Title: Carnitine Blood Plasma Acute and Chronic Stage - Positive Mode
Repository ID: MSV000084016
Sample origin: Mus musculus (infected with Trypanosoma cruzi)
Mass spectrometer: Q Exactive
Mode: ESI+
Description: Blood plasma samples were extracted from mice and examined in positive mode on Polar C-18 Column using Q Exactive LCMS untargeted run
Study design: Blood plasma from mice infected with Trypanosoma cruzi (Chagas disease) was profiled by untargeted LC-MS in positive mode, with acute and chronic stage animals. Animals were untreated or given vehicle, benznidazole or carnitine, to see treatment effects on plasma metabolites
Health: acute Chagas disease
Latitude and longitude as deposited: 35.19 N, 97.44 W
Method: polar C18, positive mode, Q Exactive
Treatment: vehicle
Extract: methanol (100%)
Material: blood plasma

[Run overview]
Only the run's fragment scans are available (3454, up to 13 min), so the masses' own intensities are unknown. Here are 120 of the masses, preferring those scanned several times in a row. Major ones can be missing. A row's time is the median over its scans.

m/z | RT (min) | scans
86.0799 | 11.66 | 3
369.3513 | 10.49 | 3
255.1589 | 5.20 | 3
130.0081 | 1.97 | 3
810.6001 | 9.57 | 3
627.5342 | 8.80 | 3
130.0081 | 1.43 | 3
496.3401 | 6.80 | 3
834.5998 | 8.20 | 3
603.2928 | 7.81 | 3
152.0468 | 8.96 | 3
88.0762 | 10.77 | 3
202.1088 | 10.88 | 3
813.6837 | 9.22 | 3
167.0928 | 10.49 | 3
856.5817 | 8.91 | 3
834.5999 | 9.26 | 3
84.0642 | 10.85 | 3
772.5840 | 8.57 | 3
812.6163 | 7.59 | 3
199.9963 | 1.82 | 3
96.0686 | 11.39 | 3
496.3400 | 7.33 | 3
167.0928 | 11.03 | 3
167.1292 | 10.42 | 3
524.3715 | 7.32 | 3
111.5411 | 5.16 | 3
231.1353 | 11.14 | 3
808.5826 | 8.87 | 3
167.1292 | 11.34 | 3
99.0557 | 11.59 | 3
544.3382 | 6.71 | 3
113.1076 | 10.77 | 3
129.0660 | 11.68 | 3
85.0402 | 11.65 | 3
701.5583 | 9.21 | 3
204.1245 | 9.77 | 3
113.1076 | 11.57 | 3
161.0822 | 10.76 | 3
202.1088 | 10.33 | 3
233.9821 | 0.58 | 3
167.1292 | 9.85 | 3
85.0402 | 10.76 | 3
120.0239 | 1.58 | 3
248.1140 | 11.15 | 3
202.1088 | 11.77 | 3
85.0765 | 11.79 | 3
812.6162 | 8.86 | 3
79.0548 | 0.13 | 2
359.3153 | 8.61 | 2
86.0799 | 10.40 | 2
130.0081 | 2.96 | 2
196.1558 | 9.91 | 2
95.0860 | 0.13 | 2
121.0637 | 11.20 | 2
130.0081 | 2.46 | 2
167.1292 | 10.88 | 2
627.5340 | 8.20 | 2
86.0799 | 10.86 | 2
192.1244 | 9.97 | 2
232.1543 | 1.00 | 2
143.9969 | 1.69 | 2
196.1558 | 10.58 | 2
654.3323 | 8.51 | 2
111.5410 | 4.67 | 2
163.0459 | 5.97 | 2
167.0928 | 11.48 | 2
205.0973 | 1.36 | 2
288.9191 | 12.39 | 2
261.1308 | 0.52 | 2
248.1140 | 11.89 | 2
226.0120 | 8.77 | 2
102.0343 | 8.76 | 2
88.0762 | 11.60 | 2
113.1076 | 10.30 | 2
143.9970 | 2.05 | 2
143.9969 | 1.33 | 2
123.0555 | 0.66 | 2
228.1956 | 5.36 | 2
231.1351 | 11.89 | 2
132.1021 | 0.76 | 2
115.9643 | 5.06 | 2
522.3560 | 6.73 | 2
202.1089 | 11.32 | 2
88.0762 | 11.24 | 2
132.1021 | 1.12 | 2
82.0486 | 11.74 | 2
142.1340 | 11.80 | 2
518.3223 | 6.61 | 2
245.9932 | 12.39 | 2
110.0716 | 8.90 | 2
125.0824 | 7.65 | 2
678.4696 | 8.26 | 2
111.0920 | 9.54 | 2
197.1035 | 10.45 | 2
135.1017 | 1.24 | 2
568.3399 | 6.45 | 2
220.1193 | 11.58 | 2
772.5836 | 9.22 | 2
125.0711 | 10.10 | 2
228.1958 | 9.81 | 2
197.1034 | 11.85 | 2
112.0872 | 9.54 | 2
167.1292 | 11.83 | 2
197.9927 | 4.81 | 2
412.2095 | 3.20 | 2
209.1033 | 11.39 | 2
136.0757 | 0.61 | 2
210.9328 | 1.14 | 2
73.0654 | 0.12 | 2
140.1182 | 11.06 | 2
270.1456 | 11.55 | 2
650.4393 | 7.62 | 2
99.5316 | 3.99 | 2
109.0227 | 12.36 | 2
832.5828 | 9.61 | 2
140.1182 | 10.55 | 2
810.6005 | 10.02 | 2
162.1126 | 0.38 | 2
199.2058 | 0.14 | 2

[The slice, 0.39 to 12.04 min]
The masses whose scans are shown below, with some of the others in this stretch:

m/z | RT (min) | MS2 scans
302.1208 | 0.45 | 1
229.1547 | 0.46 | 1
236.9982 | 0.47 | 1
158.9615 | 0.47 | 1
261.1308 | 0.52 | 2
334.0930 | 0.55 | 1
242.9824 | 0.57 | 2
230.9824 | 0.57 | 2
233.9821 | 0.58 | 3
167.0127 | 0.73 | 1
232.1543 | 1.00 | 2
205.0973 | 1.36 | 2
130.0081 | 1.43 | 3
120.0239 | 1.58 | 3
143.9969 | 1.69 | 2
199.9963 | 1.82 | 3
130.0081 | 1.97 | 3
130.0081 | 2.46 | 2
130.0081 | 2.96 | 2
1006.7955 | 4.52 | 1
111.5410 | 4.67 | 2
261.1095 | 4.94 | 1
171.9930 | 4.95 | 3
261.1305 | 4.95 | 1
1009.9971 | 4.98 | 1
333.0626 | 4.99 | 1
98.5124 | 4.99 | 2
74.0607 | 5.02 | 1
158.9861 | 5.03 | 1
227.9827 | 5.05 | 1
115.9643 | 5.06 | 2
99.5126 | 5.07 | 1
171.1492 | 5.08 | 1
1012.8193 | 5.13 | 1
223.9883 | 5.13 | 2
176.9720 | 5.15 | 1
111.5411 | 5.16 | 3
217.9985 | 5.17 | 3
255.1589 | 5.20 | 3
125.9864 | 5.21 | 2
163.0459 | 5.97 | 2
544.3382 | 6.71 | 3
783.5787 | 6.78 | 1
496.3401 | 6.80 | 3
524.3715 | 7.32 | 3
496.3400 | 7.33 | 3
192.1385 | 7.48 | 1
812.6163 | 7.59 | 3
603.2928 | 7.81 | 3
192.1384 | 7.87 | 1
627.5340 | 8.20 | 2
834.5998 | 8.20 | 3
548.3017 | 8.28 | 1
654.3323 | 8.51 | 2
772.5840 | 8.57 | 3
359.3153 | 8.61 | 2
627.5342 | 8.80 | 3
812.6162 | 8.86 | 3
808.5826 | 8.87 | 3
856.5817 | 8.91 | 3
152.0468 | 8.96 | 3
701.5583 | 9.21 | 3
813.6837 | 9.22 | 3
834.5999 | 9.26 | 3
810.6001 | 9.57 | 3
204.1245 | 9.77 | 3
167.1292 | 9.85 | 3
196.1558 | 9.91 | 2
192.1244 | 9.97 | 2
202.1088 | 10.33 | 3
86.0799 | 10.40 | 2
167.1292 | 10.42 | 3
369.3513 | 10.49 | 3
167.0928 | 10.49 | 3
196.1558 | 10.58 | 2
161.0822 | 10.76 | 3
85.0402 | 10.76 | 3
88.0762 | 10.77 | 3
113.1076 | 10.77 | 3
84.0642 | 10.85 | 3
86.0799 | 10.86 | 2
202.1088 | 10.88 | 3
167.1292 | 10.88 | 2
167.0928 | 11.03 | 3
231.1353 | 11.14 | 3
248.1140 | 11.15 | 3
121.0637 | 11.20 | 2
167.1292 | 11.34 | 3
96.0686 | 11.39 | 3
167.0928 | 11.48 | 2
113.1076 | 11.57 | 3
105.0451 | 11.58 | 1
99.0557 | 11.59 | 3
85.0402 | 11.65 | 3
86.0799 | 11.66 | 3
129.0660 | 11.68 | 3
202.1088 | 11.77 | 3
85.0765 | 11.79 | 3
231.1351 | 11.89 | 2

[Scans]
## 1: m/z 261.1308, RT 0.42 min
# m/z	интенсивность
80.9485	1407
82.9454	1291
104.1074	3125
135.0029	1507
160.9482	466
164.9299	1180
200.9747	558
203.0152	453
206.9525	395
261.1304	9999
Composition C10H22NaO6+; not identified further. This ion alone may not settle the call.

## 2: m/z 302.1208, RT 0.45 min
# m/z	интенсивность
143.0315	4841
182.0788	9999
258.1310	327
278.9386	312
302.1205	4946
C11H21NNaO7+; most likely C11H21NO7 as [M+Na]+. No structure assigned. This scan alone may not settle the call. Estimated probability 0.83.
Assigned peaks: 143.0315: C4H8NaO4+ (loss of C7H13NO3); 182.0788: C7H13NNaO3+ (loss of C4H8O4); 302.1205: precursor
Chance of each structure for C11H21NO7 [M+Na]+: CC(C)C(NC(C=O)C(O)C(O)C(O)CO)C(=O)O, p=0.11; N-(1-deoxy-fructopyranos-1-yl)-valine betaine, CC(C)C(NCC1(O)OCC(O)C(O)C1O)C(=O)O, p=0.04; something else, p=0.85

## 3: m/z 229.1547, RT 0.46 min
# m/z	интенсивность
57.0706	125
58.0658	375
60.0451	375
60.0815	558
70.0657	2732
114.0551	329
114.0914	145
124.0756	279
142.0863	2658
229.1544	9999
Tentatively Tmap, CC(C(=O)N1CCCC1C(=O)[O-])[N+](C)(C)C (C11H21N2O3, [M]+). Estimated probability 0.69.
Assigned peaks: 57.0706: C4H9+ (loss of C7H12N2O3); 58.0658: C3H8N+ (loss of C8H13NO3); 60.0451: C2H6NO+ (loss of C9H15NO2); 60.0815: C3H10N+ (loss of C8H11NO3); 70.0657: C4H8N+ (loss of C7H13NO3); 114.0551: C5H8NO2+ (loss of C6H13NO); 114.0914: C6H12NO+ (loss of C5H9NO2); 124.0756: C7H10NO+ (loss of C4H11NO2); 142.0863: C7H12NO2+ (loss of C4H9NO); 229.1544: precursor
Chance of each structure for C11H20N2O3 [M]+: Tmap, CC(C(=O)N1CCCC1C(=O)[O-])[N+](C)(C)C, p=0.69; something else, p=0.31

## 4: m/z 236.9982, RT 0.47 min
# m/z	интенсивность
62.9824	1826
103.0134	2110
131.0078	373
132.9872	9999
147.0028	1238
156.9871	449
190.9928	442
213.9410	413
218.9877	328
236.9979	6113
Reads as inorganic or metal-containing ion. This scan alone may not settle the call. Estimated probability 0.78.

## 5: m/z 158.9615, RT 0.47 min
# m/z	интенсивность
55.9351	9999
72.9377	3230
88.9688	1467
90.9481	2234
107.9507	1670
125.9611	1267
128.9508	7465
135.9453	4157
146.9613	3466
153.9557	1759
Reads as salt cluster ion. Estimated probability 0.80.

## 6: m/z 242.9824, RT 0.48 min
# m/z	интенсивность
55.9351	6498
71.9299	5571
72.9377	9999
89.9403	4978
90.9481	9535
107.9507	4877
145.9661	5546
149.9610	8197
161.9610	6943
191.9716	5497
Reads as inorganic or metal-containing ion. Estimated probability 0.80.

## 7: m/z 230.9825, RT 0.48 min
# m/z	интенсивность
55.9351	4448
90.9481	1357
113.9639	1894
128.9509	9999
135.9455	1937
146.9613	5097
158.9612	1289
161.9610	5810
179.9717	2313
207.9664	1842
Reads as inorganic or metal-containing ion. Estimated probability 0.80.

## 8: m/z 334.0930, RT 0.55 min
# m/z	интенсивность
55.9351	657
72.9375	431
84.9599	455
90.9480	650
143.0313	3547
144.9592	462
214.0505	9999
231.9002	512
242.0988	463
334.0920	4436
C11H21NNaO7S+; most likely C11H21NO7S as [M+Na]+. No structure assigned. Estimated probability 0.89.
Assigned peaks: 143.0313: C4H8NaO4+ (loss of C7H13NO3S); 144.9592: C4HO4S+; 214.0505: C7H13NNaO3S+ (loss of C4H8O4); 334.0920: precursor
Chance of each structure for C11H21NO7S [M+Na]+: CSCCC(NC(C=O)C(O)C(O)C(O)CO)C(=O)O (in silico), p=0.12; something else, p=0.88

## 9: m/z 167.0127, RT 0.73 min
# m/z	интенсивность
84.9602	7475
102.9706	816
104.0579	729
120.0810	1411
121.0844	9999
Reads as inorganic or metal-containing ion. This scan alone may not settle the call. Estimated probability 0.78.

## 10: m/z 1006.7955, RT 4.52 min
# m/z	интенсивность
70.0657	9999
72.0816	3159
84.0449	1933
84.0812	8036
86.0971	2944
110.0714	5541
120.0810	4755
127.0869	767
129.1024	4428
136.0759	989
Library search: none. No confident formula. Low-mass fragments fit 136.0759 C8H10NO+, 127.0869 C6H11N2O+, 120.0810 C8H10N+, 110.0714 C5H8N3+, 86.0971 C5H12N+, 84.0812 C5H10N+, 84.0449 C4H6NO+, 72.0816 C4H10N+, 70.0657 C4H8N+.

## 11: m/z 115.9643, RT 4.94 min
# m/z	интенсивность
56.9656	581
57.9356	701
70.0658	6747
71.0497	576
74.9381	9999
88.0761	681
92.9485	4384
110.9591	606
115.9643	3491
Reads as nickel adduct ion (NiC2H4NO+). Estimated probability 0.82.

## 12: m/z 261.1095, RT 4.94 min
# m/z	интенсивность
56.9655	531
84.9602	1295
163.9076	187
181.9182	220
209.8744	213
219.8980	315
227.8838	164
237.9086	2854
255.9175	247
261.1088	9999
Reads as inorganic or metal-containing ion. Estimated probability 0.80.

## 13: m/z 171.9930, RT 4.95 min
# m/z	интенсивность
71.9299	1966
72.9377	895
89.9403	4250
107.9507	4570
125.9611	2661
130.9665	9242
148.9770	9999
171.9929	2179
Reads as inorganic or metal-containing ion. Estimated probability 0.80.

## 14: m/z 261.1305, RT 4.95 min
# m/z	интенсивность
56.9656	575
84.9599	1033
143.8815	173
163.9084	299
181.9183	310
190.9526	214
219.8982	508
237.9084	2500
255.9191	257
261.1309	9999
Composition C10H22NaO6+; not identified further. This ion alone may not settle the call.

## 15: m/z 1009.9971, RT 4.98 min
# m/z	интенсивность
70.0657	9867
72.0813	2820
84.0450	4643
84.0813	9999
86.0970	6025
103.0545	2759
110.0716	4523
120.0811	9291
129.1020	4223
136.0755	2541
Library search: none. No confident formula. Low-mass fragments fit 120.0811 C8H10N+, 110.0716 C5H8N3+, 103.0545 C8H7+, 86.0970 C5H12N+, 84.0813 C5H10N+, 84.0450 C4H6NO+, 72.0813 C4H10N+, 70.0657 C4H8N+.

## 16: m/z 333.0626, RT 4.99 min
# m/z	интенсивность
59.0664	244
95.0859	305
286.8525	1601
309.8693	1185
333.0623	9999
Reads as inorganic or metal-containing ion. Estimated probability 0.80.

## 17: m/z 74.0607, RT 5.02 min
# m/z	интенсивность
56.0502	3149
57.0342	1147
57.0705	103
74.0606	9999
Tentative composition C3H8NO+. Estimated probability 0.89.
Assigned peaks: 56.0502: C3H6N+ (loss of H2O); 57.0342: C3H5O+ (loss of NH3); 74.0606: precursor
Chance of each structure for C3H7NO [M+H]+: 2-aminoprop-2-en-1-ol, C=C(N)CO, p=0.15; N-Methylacetamide, CNC(C)=O, p=0.11; Propanamide, CCC(N)=O, p=0.09; 3-aminoprop-2-en-1-ol, NC=CCO, p=0.08; Aminoacetone, CC(=O)CN, p=0.07; something else, p=0.50

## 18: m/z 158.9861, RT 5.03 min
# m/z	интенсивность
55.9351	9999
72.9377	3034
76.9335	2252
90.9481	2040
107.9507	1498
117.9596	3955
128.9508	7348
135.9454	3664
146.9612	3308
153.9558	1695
Reads as inorganic or metal-containing ion. Estimated probability 0.80.

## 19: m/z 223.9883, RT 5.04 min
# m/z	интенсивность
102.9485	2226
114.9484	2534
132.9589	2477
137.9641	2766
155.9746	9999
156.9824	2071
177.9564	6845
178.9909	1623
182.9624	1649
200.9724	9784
Reads as inorganic or metal-containing ion. Estimated probability 0.80.

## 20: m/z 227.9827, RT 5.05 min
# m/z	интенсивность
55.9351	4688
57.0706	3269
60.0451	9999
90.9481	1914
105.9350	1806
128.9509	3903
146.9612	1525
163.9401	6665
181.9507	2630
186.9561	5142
Reads as inorganic or metal-containing ion. Estimated probability 0.80.

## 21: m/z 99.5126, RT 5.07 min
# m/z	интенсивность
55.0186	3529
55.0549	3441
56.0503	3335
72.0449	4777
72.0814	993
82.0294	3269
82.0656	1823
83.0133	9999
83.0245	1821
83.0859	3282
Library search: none. No confident formula.

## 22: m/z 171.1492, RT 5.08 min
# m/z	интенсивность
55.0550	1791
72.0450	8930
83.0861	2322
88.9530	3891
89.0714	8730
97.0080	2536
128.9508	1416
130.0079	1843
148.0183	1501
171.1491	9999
Tentatively 3-Cyclohexyl-1,1-dimethylurea, CN(C)C(=O)NC1CCCCC1 (C9H18N2O, [M+H]+). Estimated probability 0.54.
Assigned peaks: 55.0550: C4H7+ (loss of C5H12N2O); 72.0450: C3H6NO+ (loss of C6H13N); 83.0861: C6H11+ (loss of C3H8N2O); 89.0714: C3H9N2O+ (loss of C6H10); 171.1491: precursor
Chance of each structure for C9H18N2O [M+H]+: 3-Cyclohexyl-1,1-dimethylurea, CN(C)C(=O)NC1CCCCC1, p=0.54; something else, p=0.46

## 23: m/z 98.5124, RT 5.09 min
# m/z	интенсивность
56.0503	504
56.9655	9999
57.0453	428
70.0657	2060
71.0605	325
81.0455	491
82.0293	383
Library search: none. No confident formula.

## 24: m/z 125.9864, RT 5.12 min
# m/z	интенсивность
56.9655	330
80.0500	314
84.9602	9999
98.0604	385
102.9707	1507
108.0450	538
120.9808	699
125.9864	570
Reads as calcium adduct ion (CaC3H4NO2+). Estimated probability 0.65.

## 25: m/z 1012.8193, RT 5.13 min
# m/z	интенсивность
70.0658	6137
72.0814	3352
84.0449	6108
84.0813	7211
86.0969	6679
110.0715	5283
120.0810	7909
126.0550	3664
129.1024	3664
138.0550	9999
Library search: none. No confident formula. Low-mass fragments fit 129.1024 C6H13N2O+, 120.0810 C8H10N+, 110.0715 C5H8N3+, 86.0969 C5H12N+, 84.0813 C5H10N+, 84.0449 C4H6NO+, 72.0814 C4H10N+, 70.0658 C4H8N+.

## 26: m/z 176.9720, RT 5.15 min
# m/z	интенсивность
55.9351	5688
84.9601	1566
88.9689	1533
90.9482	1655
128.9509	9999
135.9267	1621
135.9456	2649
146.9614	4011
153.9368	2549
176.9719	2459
Reads as inorganic or metal-containing ion. Estimated probability 0.80.

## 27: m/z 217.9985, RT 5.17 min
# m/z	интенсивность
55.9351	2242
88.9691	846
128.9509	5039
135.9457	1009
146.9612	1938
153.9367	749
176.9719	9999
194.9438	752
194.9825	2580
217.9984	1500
Reads as inorganic or metal-containing ion. Estimated probability 0.80.

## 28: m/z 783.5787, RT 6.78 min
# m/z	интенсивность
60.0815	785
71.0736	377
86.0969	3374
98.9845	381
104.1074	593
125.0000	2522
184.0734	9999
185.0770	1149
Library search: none. No confident formula. Low-mass fragments fit 104.1074 C5H14NO+, 86.0969 C5H12N+, 60.0815 C3H10N+.

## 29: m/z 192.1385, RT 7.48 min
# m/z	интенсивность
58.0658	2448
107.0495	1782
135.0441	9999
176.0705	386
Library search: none. No confident formula. Low-mass fragments fit 107.0495 C7H7O+, 58.0658 C3H8N+.

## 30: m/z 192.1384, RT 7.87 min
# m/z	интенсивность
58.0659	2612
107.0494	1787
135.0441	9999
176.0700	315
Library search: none. No confident formula. Low-mass fragments fit 107.0494 C7H7O+, 58.0659 C3H8N+.

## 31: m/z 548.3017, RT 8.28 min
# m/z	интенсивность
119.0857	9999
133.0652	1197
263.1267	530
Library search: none. Ranked ion formulas (unconfirmed): C28H47NNaO6S+ 0.21. Low-mass fragments fit 119.0857 C9H11+.

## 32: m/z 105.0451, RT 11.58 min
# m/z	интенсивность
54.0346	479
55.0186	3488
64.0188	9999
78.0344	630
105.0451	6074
Tentative composition C6H5N2+. This scan alone may not settle the call. Estimated probability 0.89.
Assigned peaks: 64.0188: C4H2N+ (loss of C2H3N); 78.0344: C5H4N+ (loss of HCN); 105.0451: precursor

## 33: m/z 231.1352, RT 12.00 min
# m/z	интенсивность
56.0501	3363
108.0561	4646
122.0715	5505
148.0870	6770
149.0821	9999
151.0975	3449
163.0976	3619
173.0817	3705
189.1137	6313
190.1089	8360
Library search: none. Ranked ion formulas (unconfirmed): C11H15N6+ 0.73. Assuming C11H15N6+: fragments: 190.1089 C9H12N5+, 189.1137 C10H13N4+, 173.0817 C9H9N4+, 163.0976 C8H11N4+, 151.0975 C7H11N4+, 149.0821 C7H9N4+, 148.0870 C8H10N3+, 122.0715 C6H8N3+, 108.0561 C5H6N3+, 56.0501 C3H6N+.

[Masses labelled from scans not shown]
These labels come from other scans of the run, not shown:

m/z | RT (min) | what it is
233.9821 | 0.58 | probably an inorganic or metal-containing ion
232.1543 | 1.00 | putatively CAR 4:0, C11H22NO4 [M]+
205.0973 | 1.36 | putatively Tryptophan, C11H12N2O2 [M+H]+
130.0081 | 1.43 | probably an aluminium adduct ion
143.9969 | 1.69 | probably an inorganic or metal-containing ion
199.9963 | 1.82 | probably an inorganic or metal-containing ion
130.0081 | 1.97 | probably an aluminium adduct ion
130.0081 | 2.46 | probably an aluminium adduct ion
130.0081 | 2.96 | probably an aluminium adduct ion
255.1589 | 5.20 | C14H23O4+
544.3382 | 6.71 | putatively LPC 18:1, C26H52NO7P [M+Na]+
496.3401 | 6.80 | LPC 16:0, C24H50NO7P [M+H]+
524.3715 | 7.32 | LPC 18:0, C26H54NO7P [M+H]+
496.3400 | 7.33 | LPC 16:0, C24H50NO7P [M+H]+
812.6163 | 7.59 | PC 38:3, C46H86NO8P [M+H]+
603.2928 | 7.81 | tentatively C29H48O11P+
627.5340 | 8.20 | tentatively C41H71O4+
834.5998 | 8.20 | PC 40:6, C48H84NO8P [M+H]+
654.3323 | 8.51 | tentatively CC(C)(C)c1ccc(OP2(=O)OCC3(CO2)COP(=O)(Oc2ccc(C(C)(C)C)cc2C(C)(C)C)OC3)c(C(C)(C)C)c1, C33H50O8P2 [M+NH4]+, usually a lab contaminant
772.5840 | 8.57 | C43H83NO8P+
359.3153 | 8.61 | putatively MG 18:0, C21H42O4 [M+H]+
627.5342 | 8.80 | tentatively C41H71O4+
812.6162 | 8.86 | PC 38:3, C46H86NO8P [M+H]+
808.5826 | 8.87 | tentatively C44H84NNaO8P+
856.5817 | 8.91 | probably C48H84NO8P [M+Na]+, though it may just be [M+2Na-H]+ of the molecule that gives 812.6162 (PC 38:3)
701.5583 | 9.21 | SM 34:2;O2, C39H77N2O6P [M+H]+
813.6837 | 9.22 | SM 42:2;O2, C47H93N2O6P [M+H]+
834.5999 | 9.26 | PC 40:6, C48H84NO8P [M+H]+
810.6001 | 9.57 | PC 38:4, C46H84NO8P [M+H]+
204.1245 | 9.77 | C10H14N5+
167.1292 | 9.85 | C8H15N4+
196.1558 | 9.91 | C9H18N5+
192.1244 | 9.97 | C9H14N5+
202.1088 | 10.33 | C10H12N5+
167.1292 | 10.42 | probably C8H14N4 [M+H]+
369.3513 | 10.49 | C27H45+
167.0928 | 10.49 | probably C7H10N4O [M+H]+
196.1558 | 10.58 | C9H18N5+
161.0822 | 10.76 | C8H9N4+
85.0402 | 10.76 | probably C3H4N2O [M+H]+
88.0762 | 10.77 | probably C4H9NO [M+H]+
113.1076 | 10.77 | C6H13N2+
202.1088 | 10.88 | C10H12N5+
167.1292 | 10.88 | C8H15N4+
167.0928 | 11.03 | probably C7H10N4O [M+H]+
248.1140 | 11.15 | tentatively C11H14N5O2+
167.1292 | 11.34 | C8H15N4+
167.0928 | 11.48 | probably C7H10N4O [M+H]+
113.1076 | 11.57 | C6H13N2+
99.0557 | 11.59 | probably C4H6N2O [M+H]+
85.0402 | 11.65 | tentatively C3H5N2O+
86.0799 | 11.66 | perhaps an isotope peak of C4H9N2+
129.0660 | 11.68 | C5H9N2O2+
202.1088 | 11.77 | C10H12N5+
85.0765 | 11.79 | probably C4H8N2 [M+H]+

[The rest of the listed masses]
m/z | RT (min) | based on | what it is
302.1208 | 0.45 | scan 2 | probably C11H21NO7 [M+Na]+
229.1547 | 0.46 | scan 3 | tentatively Tmap, C11H21N2O3 [M]+
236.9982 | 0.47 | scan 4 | probably an inorganic or metal-containing ion
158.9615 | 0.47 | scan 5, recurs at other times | probably a salt cluster ion (perhaps background, or a peak's tail)
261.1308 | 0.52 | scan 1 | probably C10H22NaO6+
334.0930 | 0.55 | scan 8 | probably C11H21NO7S [M+Na]+
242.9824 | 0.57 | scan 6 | probably an inorganic or metal-containing ion
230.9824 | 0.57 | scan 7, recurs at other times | probably an inorganic or metal-containing ion (perhaps background, or a peak's tail)
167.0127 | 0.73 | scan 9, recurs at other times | probably an inorganic or metal-containing ion (perhaps background, or a peak's tail)
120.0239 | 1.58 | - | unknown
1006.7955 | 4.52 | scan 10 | unknown
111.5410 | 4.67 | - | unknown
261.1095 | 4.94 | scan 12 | probably an inorganic or metal-containing ion
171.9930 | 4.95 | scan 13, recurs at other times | probably an inorganic or metal-containing ion (perhaps background, or a peak's tail)
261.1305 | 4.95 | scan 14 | probably C10H22NaO6+
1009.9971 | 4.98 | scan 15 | unknown
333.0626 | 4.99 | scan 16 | probably an inorganic or metal-containing ion
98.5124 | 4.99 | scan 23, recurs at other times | unknown (perhaps background, or a peak's tail)
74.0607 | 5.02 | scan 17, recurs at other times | tentatively C3H8NO+ (perhaps background, or a peak's tail)
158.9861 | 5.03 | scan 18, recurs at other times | probably an inorganic or metal-containing ion (perhaps background, or a peak's tail)
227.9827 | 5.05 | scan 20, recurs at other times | probably an inorganic or metal-containing ion (perhaps background, or a peak's tail)
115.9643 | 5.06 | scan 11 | probably a nickel adduct ion
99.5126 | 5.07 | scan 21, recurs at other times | unknown (perhaps background, or a peak's tail)
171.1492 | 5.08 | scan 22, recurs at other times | tentatively 3-Cyclohexyl-1,1-dimethylurea, C9H18N2O [M+H]+ (perhaps background, or a peak's tail)
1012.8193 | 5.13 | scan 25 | unknown
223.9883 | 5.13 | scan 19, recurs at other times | probably an inorganic or metal-containing ion (perhaps background, or a peak's tail)
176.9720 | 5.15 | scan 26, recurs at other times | probably an inorganic or metal-containing ion (perhaps background, or a peak's tail)
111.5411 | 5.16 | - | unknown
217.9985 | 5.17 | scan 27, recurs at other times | probably an inorganic or metal-containing ion (perhaps background, or a peak's tail)
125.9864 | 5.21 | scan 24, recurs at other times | probably a calcium adduct ion (perhaps background, or a peak's tail)
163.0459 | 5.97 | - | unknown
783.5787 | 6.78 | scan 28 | unknown
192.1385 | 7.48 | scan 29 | unknown
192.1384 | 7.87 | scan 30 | unknown
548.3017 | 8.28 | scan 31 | unknown
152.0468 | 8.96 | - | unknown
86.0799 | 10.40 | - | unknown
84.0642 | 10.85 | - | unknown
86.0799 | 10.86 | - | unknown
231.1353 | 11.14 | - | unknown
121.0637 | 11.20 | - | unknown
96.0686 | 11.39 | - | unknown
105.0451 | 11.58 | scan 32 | tentatively C6H5N2+
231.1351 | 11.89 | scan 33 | unknown